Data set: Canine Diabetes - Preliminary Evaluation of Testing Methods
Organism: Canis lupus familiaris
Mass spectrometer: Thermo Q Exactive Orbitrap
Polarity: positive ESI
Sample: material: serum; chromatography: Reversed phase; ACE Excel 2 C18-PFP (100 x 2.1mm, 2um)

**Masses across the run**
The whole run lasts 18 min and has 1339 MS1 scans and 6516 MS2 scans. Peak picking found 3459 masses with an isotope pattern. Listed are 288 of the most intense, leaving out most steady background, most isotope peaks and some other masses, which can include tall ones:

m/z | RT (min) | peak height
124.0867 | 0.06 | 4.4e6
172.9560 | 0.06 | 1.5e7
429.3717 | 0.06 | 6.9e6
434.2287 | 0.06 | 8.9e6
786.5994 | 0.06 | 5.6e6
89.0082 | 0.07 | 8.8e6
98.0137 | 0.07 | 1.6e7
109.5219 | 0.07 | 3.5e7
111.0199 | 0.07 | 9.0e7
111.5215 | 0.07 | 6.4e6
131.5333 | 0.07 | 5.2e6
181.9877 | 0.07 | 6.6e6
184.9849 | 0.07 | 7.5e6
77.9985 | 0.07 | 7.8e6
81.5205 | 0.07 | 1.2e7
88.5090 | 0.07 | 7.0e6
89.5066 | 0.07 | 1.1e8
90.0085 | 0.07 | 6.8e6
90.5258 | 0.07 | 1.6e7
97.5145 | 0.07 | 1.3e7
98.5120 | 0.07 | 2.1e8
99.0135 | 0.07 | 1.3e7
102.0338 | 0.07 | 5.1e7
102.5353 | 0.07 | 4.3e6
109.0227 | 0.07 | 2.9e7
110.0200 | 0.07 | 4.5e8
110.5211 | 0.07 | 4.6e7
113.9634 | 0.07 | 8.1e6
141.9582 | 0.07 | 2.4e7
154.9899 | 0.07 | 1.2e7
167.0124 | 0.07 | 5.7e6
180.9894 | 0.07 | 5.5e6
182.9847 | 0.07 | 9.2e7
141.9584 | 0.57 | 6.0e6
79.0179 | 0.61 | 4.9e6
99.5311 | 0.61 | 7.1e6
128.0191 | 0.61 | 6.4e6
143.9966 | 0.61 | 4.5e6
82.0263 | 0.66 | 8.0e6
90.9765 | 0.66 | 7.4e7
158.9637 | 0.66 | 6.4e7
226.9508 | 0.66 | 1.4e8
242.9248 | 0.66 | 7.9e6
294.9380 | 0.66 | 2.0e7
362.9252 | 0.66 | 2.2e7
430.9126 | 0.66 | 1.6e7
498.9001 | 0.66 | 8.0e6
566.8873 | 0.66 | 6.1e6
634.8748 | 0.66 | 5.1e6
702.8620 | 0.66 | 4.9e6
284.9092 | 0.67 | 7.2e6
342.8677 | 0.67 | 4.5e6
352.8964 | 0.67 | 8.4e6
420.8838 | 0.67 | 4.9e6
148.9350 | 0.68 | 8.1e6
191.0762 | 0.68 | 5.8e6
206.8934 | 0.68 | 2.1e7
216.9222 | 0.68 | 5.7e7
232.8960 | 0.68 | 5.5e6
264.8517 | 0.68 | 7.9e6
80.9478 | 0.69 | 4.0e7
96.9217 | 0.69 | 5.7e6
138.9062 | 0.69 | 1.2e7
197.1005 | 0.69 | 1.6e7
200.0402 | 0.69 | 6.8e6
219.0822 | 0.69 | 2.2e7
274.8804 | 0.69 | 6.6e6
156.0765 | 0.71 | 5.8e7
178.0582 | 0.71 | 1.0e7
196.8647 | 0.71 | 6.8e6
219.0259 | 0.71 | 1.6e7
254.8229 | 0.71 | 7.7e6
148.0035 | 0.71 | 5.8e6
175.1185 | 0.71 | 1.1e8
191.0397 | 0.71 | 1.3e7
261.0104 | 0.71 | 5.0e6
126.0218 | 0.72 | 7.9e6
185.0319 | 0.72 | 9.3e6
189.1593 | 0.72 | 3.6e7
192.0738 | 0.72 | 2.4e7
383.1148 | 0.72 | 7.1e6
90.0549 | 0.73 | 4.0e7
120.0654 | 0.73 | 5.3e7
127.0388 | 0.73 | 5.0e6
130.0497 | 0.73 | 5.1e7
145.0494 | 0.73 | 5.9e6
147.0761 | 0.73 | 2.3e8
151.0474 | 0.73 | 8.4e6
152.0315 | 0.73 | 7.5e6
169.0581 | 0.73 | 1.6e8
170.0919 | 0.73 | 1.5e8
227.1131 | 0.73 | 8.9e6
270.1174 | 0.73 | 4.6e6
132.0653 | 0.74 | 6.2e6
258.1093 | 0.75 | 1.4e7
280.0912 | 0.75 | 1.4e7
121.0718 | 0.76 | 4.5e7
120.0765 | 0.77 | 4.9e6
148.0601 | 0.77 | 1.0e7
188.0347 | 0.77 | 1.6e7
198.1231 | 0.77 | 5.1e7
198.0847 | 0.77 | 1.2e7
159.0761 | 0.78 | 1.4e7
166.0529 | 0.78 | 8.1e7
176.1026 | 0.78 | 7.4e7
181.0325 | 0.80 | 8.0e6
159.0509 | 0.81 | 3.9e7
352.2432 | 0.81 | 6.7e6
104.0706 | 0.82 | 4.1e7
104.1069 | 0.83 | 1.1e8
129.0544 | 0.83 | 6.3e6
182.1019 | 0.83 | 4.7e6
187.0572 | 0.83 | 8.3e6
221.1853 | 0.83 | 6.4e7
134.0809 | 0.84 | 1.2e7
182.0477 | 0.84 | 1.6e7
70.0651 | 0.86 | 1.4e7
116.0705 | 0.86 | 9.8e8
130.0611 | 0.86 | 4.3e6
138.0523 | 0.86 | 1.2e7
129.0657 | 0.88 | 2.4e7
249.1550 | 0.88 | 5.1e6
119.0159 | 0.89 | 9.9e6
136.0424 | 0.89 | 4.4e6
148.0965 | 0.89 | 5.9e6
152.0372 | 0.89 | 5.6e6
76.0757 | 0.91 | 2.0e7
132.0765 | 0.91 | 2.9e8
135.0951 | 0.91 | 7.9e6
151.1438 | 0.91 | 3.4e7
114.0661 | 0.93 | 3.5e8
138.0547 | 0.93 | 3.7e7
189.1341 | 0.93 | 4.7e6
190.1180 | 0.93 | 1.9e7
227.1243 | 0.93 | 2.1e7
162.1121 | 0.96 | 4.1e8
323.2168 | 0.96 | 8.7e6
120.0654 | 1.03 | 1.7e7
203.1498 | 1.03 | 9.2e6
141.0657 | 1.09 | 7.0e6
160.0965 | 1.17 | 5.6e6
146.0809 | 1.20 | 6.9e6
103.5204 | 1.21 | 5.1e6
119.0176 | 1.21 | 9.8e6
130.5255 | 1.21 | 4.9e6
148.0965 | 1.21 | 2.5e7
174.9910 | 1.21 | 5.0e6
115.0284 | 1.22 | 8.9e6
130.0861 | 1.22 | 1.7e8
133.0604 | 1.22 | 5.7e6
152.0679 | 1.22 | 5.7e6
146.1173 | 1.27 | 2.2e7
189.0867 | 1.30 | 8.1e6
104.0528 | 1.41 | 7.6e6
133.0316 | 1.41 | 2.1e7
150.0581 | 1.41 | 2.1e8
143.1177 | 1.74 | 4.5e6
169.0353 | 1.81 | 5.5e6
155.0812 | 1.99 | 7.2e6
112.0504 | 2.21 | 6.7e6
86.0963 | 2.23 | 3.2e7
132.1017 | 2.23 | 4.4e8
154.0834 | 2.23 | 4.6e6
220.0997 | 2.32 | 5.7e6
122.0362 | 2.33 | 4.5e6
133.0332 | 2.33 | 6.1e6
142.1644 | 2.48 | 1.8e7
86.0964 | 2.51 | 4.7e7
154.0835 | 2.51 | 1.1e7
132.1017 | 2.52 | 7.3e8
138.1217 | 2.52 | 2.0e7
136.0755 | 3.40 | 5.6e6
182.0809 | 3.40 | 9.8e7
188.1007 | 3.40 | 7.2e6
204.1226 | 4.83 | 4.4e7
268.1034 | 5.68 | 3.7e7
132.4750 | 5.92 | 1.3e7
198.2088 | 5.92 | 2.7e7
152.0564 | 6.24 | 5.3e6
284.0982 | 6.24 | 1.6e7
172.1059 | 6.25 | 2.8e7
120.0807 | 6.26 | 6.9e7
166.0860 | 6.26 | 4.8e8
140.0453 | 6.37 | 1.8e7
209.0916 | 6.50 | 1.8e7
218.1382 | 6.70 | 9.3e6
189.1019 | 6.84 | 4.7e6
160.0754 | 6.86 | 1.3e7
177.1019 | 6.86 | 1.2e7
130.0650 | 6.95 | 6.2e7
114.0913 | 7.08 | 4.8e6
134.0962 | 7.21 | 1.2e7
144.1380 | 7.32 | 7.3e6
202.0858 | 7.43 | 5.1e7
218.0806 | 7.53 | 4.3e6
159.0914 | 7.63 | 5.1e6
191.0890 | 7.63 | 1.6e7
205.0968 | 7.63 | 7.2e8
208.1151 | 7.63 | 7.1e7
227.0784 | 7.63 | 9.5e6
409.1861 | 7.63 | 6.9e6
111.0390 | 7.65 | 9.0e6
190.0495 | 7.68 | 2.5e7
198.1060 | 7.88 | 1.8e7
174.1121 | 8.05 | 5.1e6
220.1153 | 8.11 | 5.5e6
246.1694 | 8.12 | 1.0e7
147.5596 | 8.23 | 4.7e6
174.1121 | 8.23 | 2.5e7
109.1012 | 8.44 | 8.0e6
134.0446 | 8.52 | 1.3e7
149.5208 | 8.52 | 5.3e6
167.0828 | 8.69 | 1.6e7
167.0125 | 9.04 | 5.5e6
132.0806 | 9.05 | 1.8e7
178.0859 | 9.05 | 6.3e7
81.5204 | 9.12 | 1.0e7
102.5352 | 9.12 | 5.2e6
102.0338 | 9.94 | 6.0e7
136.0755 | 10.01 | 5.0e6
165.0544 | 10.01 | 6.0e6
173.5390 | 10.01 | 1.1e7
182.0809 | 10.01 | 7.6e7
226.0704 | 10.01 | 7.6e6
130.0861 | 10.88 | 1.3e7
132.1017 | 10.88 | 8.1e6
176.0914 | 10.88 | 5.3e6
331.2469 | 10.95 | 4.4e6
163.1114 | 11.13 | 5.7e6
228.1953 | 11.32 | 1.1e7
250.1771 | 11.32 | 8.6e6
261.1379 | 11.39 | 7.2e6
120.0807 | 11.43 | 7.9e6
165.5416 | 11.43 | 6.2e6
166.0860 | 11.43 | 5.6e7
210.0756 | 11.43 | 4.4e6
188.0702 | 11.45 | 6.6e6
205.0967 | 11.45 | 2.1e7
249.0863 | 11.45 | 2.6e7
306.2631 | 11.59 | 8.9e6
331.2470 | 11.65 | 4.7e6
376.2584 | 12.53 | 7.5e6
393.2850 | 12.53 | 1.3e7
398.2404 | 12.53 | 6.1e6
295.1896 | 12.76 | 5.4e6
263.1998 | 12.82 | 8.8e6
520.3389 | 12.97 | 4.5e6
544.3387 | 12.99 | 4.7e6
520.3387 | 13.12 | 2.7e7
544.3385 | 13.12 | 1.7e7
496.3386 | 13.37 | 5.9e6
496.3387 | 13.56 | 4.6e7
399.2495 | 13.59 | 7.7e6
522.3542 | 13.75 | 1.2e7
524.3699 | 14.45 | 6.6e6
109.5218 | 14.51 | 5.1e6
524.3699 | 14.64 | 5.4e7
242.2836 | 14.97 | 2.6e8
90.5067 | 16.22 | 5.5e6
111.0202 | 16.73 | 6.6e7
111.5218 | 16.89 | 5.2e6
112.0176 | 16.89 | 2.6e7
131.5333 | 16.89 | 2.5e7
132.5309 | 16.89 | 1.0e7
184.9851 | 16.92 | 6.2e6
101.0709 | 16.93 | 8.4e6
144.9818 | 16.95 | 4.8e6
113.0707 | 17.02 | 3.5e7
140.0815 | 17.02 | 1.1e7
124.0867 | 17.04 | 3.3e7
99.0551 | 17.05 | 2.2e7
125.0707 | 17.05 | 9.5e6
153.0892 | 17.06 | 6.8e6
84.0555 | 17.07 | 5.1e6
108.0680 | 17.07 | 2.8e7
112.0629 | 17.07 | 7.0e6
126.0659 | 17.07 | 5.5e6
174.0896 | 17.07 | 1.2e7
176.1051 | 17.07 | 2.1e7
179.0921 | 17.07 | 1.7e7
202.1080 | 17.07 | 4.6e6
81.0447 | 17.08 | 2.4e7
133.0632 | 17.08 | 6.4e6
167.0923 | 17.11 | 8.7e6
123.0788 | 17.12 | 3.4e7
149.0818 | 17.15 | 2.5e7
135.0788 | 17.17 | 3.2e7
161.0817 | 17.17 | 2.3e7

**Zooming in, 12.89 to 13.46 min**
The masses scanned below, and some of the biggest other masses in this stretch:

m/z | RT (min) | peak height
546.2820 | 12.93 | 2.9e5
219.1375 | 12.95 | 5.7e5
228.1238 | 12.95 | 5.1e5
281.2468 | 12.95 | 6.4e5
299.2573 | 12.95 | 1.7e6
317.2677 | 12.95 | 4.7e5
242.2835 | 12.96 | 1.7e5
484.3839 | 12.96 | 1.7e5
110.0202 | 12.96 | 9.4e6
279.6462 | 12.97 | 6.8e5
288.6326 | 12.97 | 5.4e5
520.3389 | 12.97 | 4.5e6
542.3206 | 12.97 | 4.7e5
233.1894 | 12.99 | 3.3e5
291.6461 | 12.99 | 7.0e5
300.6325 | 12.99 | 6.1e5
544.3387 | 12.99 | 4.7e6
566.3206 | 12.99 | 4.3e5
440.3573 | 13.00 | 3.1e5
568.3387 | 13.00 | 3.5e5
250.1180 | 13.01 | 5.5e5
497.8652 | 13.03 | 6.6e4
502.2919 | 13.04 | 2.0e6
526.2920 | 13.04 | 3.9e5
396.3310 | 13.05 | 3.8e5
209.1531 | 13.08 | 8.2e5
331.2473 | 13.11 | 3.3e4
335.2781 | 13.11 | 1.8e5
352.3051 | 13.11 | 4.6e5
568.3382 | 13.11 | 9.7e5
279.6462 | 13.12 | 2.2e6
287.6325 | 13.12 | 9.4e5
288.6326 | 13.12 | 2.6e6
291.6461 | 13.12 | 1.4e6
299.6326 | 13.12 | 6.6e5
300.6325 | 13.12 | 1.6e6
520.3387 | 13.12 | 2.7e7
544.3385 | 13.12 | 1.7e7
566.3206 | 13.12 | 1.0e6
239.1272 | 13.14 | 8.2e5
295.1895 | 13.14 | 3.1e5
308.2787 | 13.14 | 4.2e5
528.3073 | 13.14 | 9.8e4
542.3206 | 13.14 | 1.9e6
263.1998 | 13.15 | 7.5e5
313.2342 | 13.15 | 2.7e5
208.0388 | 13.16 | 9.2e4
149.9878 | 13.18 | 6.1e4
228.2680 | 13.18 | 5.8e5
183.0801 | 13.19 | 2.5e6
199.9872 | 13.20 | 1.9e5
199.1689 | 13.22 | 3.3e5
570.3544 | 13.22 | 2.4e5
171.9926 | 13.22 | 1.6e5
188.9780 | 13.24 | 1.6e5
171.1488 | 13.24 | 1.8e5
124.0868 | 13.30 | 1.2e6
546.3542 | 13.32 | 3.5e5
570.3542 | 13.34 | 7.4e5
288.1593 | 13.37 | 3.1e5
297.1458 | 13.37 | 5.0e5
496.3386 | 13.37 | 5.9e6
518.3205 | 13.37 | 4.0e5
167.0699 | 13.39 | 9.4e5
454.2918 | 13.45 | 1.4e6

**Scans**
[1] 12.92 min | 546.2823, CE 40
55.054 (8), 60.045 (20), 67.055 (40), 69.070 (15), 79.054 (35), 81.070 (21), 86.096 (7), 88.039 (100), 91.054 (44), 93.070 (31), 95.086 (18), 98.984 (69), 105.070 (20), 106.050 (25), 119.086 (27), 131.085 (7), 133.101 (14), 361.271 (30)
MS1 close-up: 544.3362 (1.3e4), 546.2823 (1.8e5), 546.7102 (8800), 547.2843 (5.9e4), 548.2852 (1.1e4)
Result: Tentatively the lipid LPS 20:4 (C26H44NO9P, [M+H]+). (p = 0.58).
Peak formulas, by exact mass: 55.054: C4H7+ | 60.045: C2H6NO+ | 67.055: C5H7+ | 69.070: C5H9+ | 79.054: C6H7+ | 81.070: C6H9+ | 86.096: C5H12N+ | 88.039: C3H6NO2+ | 91.054: C7H7+ | 93.070: C7H9+ | 95.086: C7H11+ | 98.984: H4O4P+ | 105.070: C8H9+ | 106.050: C3H8NO3+ | 119.086: C9H11+ | 131.085: C10H11+ | 133.101: C10H13+

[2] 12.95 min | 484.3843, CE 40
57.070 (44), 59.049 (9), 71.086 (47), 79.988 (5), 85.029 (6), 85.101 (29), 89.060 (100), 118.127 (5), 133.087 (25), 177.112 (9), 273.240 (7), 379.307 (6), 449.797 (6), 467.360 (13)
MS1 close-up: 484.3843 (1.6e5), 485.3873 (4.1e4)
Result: Tentatively CCCCCCCCCCOCCOCCOCCOCCOCCOCCOCCO or a related isomer (C24H50O8, [M+NH4]+). (p = 0.65).
Peak formulas, by exact mass: 57.070: C4H9+ | 59.049: C3H7O+ | 71.086: C5H11+ | 85.029: C4H5O2+ | 85.101: C6H13+ | 89.060: C4H9O2+ | 133.087: C6H13O3+ | 177.112: C8H17O4+

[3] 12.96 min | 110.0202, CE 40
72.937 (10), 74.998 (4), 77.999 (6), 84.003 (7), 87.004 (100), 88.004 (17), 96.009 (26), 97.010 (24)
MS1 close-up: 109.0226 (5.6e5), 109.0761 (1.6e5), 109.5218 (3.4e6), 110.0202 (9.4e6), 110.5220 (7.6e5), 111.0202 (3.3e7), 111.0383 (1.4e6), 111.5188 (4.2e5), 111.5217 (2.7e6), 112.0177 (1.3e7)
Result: Reads as inorganic or metal-containing ion. This scan alone may not settle the call. (p = 0.90)

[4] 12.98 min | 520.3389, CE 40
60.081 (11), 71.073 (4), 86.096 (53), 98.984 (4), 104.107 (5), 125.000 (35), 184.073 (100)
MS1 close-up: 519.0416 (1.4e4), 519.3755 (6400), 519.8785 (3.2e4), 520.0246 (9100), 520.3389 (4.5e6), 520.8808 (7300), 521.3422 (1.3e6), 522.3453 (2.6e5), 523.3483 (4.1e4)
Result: [M+H]+ of LPC 18:2, C26H50NO7P (rule-based lipid annotation).
Peak formulas, by exact mass: 60.081: C3H10N+ | 86.096: C5H12N+ | 98.984: H4O4P+ | 104.107: C5H14NO+ | 125.000: C2H6O4P+ | 184.073: C5H15NO4P+

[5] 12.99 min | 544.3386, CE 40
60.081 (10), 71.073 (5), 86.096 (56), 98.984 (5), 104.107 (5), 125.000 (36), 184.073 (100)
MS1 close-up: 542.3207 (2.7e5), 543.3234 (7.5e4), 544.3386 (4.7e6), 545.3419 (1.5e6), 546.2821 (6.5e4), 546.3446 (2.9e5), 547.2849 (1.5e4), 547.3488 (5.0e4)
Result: Fragments are those of a lysophosphatidylcholine. Mass fits LPC 20:4, C28H50NO7P, as [M+H]+. The chain is known only by its carbons and double bonds.
Peak formulas, by exact mass: 60.081: C3H10N+ | 86.096: C5H12N+ | 98.984: H4O4P+ | 104.107: C5H14NO+ | 125.000: C2H6O4P+ | 184.073: C5H15NO4P+

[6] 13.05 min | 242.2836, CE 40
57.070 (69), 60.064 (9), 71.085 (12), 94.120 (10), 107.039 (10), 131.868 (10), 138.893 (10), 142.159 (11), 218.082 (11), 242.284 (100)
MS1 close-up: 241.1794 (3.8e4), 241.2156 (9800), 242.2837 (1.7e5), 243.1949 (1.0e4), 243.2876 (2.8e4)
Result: Ion formula C16H36N+; adduct and structure open. (p = 1.00).
Peak formulas, by exact mass: 57.070: C4H9+ | 71.085: C5H11+ | 142.159: C9H20N+ | 242.284: C16H36N+ (precursor)

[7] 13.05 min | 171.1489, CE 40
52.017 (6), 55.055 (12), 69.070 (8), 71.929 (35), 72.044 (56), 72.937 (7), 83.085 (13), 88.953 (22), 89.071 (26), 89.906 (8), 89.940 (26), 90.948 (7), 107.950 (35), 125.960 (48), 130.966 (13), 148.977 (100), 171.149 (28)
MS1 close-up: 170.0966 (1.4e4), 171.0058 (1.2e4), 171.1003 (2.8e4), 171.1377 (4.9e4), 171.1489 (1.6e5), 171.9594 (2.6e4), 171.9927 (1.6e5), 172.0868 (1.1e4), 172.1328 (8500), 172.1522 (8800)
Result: Ion formula probably C9H19N2O+. Some main peaks are unassigned, so the spectrum may be mixed.

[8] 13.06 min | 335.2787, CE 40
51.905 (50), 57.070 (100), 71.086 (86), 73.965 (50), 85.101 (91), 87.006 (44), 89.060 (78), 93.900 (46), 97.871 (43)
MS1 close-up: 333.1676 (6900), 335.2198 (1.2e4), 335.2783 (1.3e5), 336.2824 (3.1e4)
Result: Ion C18H39O5+, likely [M+H]+ of C18H38O5; structure open. (p = 0.91).
Peak formulas, by exact mass: 57.070: C4H9+ | 71.086: C5H11+ | 85.101: C6H13+
Possible structures for C18H38O5 [M+H]+ (probability): 0.43 2-[2-[2-(2-decoxyethoxy)ethoxy]ethoxy]ethanol, CCCCCCCCCCOCCOCCOCCOCCO | 0.57 other

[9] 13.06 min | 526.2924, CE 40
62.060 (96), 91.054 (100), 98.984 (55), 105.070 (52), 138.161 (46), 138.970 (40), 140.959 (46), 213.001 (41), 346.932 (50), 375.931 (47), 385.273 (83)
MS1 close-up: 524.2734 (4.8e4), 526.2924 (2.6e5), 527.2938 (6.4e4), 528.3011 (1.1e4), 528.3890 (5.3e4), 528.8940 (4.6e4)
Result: [M+H]+ of LPE 22:6, C27H44NO7P (rule-based lipid annotation).
Peak formulas, by exact mass: 62.060: C2H8NO+ | 91.054: C7H7+ | 98.984: H4O4P+ | 105.070: C8H9+ | 140.959: CH2O6P+ | 385.273: C25H37O3+

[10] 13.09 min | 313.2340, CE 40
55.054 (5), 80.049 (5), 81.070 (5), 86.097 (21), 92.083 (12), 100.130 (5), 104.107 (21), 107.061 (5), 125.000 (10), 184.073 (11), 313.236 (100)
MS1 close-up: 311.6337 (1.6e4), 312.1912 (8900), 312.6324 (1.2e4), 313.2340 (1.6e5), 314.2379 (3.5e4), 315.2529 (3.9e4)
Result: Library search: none. No formula scored well.

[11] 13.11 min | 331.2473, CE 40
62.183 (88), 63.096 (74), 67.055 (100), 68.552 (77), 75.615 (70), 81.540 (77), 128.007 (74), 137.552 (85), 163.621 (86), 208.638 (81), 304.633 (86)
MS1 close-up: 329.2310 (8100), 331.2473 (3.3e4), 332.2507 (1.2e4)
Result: Ion formula probably C18H35O5+. Some main peaks are unassigned, so the spectrum may be mixed.

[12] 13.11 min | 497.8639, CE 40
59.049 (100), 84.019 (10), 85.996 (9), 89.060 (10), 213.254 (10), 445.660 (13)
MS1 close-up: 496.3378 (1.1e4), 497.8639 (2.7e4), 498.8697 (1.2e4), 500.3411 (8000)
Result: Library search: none. No formula scored well.

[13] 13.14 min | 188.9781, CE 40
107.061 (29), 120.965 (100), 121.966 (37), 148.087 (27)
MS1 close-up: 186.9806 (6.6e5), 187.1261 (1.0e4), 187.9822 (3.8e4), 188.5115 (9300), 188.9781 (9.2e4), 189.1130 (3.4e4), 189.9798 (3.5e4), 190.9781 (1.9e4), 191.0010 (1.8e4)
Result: Reads as inorganic or metal-containing ion. (p = 0.80)

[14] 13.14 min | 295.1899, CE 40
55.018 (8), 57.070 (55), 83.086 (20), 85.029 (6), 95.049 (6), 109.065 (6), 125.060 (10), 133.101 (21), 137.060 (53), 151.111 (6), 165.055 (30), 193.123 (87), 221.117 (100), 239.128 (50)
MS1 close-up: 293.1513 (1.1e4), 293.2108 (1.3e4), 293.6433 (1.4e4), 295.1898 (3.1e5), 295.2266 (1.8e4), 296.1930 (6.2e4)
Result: Ion C17H27O4+, likely [M+H]+ of C17H26O4; structure open. (p = 0.77).
Peak formulas, by exact mass: 55.018: C3H3O+ | 57.070: C4H9+ | 83.086: C6H11+ | 85.029: C4H5O2+ | 95.049: C6H7O+ | 109.065: C7H9O+ | 125.060: C7H9O2+ | 133.101: C10H13+ | 137.060: C8H9O2+ | 151.111: C10H15O+ | 165.055: C9H9O3+ | 193.123: C12H17O2+ | 221.117: C13H17O3+ (C4H10O lost) | 239.128: C13H19O4+ (C4H8 lost)

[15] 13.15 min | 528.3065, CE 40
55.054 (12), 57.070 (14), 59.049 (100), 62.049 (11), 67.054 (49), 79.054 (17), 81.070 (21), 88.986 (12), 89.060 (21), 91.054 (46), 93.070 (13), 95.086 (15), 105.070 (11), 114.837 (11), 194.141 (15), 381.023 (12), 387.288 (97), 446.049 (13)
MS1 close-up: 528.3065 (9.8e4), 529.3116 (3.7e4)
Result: Level 3: LPE 22:5 | C27H46NO7P | [M+H]+.
Peak formulas, by exact mass: 55.054: C4H7+ | 57.070: C4H9+ | 59.049: C3H7O+ | 67.054: C5H7+ | 79.054: C6H7+ | 81.070: C6H9+ | 88.986: C2HO4+ | 91.054: C7H7+ | 93.070: C7H9+ | 95.086: C7H11+ | 105.070: C8H9+ | 387.288: C25H39O3+

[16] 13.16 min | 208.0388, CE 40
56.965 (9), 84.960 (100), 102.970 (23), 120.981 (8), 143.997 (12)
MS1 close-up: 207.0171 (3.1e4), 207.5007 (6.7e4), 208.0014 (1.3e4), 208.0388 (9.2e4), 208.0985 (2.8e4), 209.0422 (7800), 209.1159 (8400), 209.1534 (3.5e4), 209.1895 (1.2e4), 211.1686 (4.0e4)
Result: Reads as inorganic or metal-containing ion. (p = 0.80) The spectrum may be mixed.

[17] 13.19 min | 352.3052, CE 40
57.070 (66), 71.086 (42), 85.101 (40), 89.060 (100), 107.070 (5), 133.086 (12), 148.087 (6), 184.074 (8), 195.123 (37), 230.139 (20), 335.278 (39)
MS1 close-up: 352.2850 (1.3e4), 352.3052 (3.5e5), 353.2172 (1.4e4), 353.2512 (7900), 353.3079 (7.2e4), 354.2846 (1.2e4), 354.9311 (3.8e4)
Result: Comes out with scan 8, and together they fit one molecule, C18H38O5, as [M+H]+ there and [M+NH4]+ here. That would make the ion C18H42NO5+.
Peak formulas, by exact mass: 57.070: C4H9+ | 71.086: C5H11+ | 85.101: C6H13+ | 107.070: C4H11O3+ | 195.123: C8H19O5+
Possible structures for C18H38O5 [M+NH4]+ (probability): 0.49 2-[2-[2-(2-decoxyethoxy)ethoxy]ethoxy]ethanol, CCCCCCCCCCOCCOCCOCCOCCO | 0.06 2-[2-[2-[2-(8-methylnonoxy)ethoxy]ethoxy]ethoxy]ethanol, CC(C)CCCCCCCOCCOCCOCCOCCO | 0.05 2-[2-[2-[2-(4-methylnonoxy)ethoxy]ethoxy]ethoxy]ethanol, CCCCCC(C)CCCOCCOCCOCCOCCO | 0.05 2-[2-[2-[2-(3-methylnonoxy)ethoxy]ethoxy]ethoxy]ethanol, CCCCCCC(C)CCOCCOCCOCCOCCO | 0.03 2-[2-[2-[2-(5-methylnonoxy)ethoxy]ethoxy]ethoxy]ethanol, CCCCC(C)CCCCOCCOCCOCCOCCO | 0.32 other

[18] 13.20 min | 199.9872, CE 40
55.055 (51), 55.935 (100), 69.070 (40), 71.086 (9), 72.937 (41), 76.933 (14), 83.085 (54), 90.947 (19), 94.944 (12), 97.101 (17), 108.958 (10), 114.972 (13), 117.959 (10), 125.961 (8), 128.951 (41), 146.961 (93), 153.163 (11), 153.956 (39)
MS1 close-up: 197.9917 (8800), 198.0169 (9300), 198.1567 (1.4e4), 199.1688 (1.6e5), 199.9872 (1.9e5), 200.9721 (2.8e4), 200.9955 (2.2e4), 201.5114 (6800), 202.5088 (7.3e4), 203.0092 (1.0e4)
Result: Reads as inorganic or metal-containing ion. (p = 0.80)

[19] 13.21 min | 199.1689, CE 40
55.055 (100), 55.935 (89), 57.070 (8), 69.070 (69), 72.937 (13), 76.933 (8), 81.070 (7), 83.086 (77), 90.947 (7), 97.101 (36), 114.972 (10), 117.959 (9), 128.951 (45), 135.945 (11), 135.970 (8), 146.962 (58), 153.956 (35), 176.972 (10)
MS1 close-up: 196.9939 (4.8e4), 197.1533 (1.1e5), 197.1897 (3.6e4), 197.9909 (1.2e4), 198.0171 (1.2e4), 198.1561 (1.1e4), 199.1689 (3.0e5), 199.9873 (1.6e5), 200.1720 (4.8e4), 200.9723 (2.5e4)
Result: Ion formula C12H23O2+; adduct and structure open. (p = 0.99).
Peak formulas, by exact mass: 55.055: C4H7+ | 57.070: C4H9+ | 69.070: C5H9+ | 81.070: C6H9+ | 83.086: C6H11+ | 97.101: C7H13+
Possible structures for C12H22O2 [M+H]+ (probability): 0.21 Citronellyl acetate, CC(=O)OCCC(C)CCC=C(C)C | 0.12 3Z-Decenyl acetate, CCCCCCC=CCCOC(C)=O | 0.03 Citronellyloxyacetaldehyde, CC(C)=CCCC(C)CCOCC=O | 0.64 other

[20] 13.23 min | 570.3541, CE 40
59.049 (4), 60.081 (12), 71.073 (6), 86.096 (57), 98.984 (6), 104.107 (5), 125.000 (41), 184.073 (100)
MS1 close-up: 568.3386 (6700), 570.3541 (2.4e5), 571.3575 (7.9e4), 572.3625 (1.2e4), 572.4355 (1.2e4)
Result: Level 3: LPC 22:5 | C30H52NO7P | [M+H]+.
Peak formulas, by exact mass: 59.049: C3H7O+ | 60.081: C3H10N+ | 86.096: C5H12N+ | 98.984: H4O4P+ | 104.107: C5H14NO+ | 125.000: C2H6O4P+ | 184.073: C5H15NO4P+

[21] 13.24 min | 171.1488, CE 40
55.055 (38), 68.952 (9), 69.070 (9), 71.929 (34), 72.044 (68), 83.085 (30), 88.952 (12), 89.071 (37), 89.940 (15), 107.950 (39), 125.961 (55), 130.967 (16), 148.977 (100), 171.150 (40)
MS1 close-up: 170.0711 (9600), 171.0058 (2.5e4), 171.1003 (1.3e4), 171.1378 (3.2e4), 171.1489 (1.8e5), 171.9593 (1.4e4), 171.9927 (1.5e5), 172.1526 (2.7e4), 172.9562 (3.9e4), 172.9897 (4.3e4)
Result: Ion formula probably C9H19N2O+. Some main peaks are unassigned, so the spectrum may be mixed.

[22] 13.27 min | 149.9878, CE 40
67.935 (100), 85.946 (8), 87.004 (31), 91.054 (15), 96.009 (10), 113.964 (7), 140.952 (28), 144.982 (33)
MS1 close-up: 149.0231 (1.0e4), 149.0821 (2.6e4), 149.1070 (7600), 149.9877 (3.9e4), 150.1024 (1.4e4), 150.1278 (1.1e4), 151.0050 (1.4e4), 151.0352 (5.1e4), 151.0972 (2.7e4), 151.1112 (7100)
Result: Reads as inorganic or metal-containing ion. (p = 0.80)

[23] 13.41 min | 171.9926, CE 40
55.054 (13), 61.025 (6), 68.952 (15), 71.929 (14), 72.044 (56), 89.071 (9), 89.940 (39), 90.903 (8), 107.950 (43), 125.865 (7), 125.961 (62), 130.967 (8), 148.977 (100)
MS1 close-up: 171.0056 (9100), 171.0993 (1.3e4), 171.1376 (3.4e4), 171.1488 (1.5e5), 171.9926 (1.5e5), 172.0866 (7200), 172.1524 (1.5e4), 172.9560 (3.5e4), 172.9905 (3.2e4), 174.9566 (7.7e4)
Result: Probably not a sample metabolite as such: iron adduct ion, FeC4H8N2O2+. (p = 0.90)

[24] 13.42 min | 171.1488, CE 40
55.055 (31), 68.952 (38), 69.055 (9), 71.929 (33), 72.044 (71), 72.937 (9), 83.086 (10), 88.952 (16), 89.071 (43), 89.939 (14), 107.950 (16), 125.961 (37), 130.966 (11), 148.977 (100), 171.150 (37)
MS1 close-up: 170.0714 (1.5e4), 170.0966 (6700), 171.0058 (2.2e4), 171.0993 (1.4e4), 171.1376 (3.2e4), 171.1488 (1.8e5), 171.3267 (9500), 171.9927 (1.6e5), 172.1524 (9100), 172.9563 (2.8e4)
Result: Ion formula probably C9H19N2O+. Some main peaks are unassigned, so the spectrum may be mixed.

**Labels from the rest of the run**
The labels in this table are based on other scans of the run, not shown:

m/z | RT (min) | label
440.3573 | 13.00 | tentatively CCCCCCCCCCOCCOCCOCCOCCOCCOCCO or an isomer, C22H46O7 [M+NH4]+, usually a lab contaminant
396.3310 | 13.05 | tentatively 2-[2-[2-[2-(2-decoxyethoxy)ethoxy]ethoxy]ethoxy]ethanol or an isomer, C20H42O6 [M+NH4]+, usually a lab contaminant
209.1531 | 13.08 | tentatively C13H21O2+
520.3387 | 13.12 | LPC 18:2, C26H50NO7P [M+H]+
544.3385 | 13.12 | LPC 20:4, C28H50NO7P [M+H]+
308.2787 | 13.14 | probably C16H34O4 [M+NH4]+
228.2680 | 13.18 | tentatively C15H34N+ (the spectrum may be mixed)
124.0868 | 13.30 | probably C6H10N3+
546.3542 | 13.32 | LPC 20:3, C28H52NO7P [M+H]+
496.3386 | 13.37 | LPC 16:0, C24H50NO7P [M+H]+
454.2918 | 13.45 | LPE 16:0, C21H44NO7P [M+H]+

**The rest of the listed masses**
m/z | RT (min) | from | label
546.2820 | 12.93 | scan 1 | tentatively LPS 20:4, C26H44NO9P [M+H]+
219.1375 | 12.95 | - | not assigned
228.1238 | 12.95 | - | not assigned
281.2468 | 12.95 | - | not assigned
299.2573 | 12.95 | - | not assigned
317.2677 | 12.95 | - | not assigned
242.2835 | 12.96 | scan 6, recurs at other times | C16H36N+ (perhaps background, or a peak's tail)
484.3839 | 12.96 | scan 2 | tentatively CCCCCCCCCCOCCOCCOCCOCCOCCOCCOCCO or an isomer, C24H50O8 [M+NH4]+, usually a lab contaminant
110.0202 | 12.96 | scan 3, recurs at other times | probably an inorganic or metal-containing ion (perhaps background, or a peak's tail)
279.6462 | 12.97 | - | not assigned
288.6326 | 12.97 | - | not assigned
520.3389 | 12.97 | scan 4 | LPC 18:2, C26H50NO7P [M+H]+
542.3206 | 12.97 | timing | probably [M+Na]+ of the molecule that gives 520.3389 (LPC 18:2)
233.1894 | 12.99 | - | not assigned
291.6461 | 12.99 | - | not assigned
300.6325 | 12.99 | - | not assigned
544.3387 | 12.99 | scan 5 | LPC 20:4, C28H50NO7P [M+H]+
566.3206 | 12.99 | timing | probably [M+Na]+ of the molecule that gives 544.3387 (LPC 20:4)
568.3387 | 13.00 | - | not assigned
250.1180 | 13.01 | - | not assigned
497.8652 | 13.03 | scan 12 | not assigned
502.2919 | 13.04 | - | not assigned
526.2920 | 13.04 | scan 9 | LPE 22:6, C27H44NO7P [M+H]+
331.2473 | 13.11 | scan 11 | tentatively C18H35O5+ (the spectrum may be mixed)
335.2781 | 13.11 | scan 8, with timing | probably [M+H]+ of the molecule that gives 352.3051 (C18H38O5)
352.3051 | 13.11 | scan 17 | probably C18H38O5 [M+NH4]+
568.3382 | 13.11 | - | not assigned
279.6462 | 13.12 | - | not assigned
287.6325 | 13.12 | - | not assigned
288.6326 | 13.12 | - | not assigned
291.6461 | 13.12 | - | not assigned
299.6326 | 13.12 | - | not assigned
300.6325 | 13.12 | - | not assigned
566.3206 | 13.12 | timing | probably [M+Na]+ of the molecule that gives 544.3385 (LPC 20:4)
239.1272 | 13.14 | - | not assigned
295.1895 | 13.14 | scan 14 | probably C17H26O4 [M+H]+
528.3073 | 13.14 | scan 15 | LPE 22:5, C27H46NO7P [M+H]+
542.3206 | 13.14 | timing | probably [M+Na]+ of the molecule that gives 520.3387 (LPC 18:2)
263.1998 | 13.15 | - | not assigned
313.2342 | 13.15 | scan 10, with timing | probably [M+Na]+ of the molecule that gives 308.2787 (C16H34O4)
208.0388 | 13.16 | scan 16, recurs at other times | probably an inorganic or metal-containing ion (perhaps background, or a peak's tail)
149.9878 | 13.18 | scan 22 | probably an inorganic or metal-containing ion
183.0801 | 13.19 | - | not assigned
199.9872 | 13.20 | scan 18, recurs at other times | probably an inorganic or metal-containing ion (perhaps background, or a peak's tail)
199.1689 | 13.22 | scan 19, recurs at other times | C12H23O2+ (perhaps background, or a peak's tail)
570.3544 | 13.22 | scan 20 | LPC 22:5, C30H52NO7P [M+H]+
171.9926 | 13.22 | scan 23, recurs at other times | probably an iron adduct ion (perhaps background, or a peak's tail)
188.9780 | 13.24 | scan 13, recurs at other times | probably an inorganic or metal-containing ion (perhaps background, or a peak's tail)
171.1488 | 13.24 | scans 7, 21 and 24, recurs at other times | tentatively C9H19N2O+ (the spectrum may be mixed) (perhaps background, or a peak's tail)
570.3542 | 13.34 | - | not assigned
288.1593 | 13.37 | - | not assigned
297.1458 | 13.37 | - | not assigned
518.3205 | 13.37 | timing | probably [M+Na]+ of the molecule that gives 496.3386 (LPC 16:0)
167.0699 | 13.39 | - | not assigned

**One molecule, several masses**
- At 12.97 min, 2 masses probably come from one molecule, LPC 18:2 (C26H50NO7P): 520.3389 [M+H]+ and 542.3206 [M+Na]+.
- At 12.99 min, 2 masses probably come from one molecule, LPC 20:4 (C28H50NO7P): 544.3387 [M+H]+ and 566.3206 [M+Na]+.
- At 13.11 min, 2 masses probably come from one molecule, C18H38O5: 352.3051 [M+NH4]+ and 335.2781 [M+H]+.
- At 13.12 min, 2 masses probably come from one molecule, LPC 18:2 (C26H50NO7P): 520.3387 [M+H]+ and 542.3206 [M+Na]+.
- At 13.12 min, 2 masses probably come from one molecule, LPC 20:4 (C28H50NO7P): 544.3385 [M+H]+ and 566.3206 [M+Na]+.
- At 13.14 min, 2 masses probably come from one molecule, C16H34O4: 308.2787 [M+NH4]+ and 313.2342 [M+Na]+.
- At 13.37 min, 2 masses probably come from one molecule, LPC 16:0 (C24H50NO7P): 496.3386 [M+H]+ and 518.3205 [M+Na]+.